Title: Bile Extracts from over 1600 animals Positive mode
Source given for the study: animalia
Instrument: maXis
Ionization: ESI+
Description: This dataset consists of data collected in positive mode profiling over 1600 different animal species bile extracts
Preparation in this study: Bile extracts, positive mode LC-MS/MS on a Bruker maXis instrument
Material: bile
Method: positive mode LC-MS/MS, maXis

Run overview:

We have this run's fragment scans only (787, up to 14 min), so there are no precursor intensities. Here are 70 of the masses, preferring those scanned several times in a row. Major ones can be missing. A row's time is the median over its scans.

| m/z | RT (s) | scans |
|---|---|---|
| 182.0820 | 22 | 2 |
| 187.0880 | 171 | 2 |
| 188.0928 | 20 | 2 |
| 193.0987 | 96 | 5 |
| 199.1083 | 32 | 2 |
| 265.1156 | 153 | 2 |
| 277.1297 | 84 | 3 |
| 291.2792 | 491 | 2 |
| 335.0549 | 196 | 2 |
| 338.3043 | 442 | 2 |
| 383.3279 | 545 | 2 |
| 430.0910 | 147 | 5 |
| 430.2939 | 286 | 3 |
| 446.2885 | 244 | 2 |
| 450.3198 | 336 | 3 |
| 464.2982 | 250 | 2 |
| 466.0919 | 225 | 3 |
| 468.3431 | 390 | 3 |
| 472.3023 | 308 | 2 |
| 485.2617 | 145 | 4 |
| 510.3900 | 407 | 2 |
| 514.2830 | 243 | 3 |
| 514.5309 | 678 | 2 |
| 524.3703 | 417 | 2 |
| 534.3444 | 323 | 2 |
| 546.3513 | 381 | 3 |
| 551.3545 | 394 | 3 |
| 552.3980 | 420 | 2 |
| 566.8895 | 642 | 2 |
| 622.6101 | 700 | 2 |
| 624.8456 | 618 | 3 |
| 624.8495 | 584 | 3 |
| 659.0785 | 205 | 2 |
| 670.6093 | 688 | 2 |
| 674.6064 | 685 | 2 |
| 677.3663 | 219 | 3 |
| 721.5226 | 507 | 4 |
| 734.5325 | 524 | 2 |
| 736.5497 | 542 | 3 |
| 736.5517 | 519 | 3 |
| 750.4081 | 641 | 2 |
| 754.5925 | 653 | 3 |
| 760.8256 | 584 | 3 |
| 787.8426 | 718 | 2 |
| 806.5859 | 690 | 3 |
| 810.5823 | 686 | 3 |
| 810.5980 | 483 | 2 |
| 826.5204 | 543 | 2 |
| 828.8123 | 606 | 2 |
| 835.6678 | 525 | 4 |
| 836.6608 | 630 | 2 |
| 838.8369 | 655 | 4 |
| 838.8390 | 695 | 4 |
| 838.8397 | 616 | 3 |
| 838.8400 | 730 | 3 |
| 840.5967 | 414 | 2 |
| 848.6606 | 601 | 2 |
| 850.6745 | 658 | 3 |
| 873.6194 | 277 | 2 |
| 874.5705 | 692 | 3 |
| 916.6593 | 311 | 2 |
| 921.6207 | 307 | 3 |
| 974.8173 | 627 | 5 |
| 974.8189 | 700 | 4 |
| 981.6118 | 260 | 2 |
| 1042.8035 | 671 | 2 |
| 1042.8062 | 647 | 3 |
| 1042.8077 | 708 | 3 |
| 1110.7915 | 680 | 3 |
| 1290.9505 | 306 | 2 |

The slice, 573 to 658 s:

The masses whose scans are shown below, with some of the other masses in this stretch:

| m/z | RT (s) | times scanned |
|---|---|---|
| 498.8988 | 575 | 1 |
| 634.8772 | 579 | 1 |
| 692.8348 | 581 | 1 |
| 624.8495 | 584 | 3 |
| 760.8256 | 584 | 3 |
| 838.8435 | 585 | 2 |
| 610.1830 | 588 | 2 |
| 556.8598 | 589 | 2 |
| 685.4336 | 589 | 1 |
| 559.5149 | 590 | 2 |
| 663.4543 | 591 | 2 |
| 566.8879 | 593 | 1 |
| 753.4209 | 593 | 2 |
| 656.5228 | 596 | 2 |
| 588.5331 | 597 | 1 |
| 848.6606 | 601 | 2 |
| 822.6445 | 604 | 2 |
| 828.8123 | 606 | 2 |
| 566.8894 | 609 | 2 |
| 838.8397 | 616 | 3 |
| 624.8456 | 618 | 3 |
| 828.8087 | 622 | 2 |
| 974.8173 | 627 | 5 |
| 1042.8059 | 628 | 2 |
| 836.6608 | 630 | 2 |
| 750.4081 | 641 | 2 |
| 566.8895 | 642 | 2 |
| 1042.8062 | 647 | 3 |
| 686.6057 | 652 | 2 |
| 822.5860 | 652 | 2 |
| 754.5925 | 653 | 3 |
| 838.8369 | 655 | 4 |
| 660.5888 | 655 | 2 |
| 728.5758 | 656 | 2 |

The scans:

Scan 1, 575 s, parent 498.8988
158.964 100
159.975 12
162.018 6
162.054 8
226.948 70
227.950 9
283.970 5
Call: Reads as salt cluster ion.

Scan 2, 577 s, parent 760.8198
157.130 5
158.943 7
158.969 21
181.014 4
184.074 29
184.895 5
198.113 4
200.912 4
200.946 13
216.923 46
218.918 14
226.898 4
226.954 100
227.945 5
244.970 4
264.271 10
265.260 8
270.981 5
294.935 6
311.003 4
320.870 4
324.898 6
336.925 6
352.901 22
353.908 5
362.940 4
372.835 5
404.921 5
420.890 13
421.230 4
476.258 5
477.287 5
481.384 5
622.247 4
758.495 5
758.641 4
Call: Likely salt cluster ion: C10H10O20ClNa12+.

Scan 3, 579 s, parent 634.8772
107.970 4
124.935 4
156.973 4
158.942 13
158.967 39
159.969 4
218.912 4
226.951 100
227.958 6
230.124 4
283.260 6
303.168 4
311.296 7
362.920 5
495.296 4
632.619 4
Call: Reads as salt cluster ion.

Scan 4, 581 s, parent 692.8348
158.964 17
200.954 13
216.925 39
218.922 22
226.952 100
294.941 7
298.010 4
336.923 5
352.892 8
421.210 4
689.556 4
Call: Reads as inorganic or metal-containing ion.

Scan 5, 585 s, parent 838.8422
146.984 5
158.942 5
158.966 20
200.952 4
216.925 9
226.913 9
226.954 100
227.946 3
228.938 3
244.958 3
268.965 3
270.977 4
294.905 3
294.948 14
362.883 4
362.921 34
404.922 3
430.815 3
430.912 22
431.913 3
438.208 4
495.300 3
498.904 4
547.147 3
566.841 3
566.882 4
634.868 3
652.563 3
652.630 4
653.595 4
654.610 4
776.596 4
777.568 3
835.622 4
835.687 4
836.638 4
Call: Reads as salt cluster ion.

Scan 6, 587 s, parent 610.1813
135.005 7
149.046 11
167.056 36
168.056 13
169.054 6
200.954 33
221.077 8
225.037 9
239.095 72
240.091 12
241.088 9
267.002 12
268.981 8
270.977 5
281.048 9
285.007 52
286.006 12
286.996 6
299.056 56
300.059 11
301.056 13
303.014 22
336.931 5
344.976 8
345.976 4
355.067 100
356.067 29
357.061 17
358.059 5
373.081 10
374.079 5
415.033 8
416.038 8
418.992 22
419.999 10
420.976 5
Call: Reads as siloxane background ion. This scan alone may not settle the call.

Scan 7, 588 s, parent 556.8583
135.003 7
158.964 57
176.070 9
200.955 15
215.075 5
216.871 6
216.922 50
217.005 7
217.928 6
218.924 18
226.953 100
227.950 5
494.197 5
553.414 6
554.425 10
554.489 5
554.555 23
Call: Reads as inorganic or metal-containing ion.

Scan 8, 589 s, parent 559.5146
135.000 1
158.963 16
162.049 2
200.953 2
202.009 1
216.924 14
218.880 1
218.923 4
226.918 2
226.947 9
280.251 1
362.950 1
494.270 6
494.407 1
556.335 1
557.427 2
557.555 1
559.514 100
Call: Reads as inorganic or metal-containing ion.

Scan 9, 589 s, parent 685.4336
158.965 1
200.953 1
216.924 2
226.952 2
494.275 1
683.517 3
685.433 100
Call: The ion is C42H63NaO4P+. Another ion of the same compound would help confirm this.

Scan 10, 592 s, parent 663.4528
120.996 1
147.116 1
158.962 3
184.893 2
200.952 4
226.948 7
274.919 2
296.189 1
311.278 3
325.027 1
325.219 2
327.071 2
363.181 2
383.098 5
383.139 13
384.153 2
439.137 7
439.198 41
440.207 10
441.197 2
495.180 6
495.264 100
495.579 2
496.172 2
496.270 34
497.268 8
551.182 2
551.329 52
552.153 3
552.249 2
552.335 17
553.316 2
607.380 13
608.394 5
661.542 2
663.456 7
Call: [M+H]+ of C42H63O4P, probably Tris(2,4-di-tert-butylphenyl)phosphate, CC(C)(C)c1ccc(OP(=O)(Oc2ccc(C(C)(C)C)cc2C(C)(C)C)Oc2ccc(C(C)(C)C)cc2C(C)(C)C)c(C(C)(C)C)c1. Likely class: Organic phosphoric acids and derivatives.
Ranked candidates for C42H63O4P [M+H]+: Tris(2,4-di-tert-butylphenyl)phosphate, CC(C)(C)c1ccc(OP(=O)(Oc2ccc(C(C)(C)C)cc2C(C)(C)C)Oc2ccc(C(C)(C)C)cc2C(C)(C)C)c(C(C)(C)C)c1 0.82 | other 0.18
Assigned peaks: 383.139 C22H24O4P+ | 495.264 C30H40O4P+ | 551.329 C34H48O4P+ | 663.456 precursor

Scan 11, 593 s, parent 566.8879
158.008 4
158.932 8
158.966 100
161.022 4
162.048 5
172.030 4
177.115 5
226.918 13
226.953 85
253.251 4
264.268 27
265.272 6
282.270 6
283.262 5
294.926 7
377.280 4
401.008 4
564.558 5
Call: Reads as salt cluster ion.

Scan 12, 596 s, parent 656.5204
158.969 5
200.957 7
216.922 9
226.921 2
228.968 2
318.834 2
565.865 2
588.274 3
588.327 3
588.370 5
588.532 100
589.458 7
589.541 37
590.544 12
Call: Reads as inorganic or metal-containing ion.

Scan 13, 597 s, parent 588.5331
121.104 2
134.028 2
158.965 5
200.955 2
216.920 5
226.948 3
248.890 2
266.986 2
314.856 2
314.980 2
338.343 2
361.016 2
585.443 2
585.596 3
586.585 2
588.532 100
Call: The ion is C36H71NNaO3+. Another ion of the same compound would help confirm this.

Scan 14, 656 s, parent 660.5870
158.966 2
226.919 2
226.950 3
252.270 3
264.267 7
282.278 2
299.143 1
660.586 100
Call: C40H79NNaO4+; most likely C40H79NO4 as [M+Na]+. No structure assigned. This scan alone may not settle the call.
Assigned peaks: 252.270 C17H34N+ | 282.278 C18H36NO+ | 660.586 precursor

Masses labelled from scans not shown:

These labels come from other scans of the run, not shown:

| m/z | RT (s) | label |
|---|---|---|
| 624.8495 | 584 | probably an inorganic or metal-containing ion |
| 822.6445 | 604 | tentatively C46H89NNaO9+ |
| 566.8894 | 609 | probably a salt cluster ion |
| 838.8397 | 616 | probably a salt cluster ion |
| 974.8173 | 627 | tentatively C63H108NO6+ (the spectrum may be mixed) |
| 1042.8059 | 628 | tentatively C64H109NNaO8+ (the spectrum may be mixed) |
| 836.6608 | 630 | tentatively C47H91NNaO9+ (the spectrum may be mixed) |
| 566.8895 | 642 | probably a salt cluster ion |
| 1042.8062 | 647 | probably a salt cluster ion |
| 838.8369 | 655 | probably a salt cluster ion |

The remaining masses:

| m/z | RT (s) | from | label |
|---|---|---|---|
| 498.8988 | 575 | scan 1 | probably a salt cluster ion |
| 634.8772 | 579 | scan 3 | probably a salt cluster ion |
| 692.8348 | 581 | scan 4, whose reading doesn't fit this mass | unknown |
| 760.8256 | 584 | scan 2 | probably a salt cluster ion |
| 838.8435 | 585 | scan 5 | probably a salt cluster ion |
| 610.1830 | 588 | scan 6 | probably a siloxane background ion |
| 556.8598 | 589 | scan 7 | probably an inorganic or metal-containing ion |
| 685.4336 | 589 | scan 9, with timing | probably [M+Na]+ of the molecule that gives 663.4543 (likely Tris(2,4-di-tert-butylphenyl)phosphate), usually a lab contaminant |
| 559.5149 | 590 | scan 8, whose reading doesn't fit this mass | unknown |
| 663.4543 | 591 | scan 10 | likely Tris(2,4-di-tert-butylphenyl)phosphate, C42H63O4P [M+H]+, usually a lab contaminant |
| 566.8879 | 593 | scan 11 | probably a salt cluster ion |
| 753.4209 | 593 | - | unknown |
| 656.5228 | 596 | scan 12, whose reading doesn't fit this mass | unknown |
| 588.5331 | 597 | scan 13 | probably C36H71NNaO3+ |
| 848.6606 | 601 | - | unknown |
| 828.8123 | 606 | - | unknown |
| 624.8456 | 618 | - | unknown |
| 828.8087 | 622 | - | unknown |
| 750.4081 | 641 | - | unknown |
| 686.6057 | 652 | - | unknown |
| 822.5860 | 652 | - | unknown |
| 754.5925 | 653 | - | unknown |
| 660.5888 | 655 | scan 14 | probably C40H79NO4 [M+Na]+ |
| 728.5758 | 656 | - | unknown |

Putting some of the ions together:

- At 591 s, 2 masses probably come from one molecule, likely Tris(2,4-di-tert-butylphenyl)phosphate (C42H63O4P), usually a lab contaminant: 663.4543 [M+H]+ and 685.4336 [M+Na]+.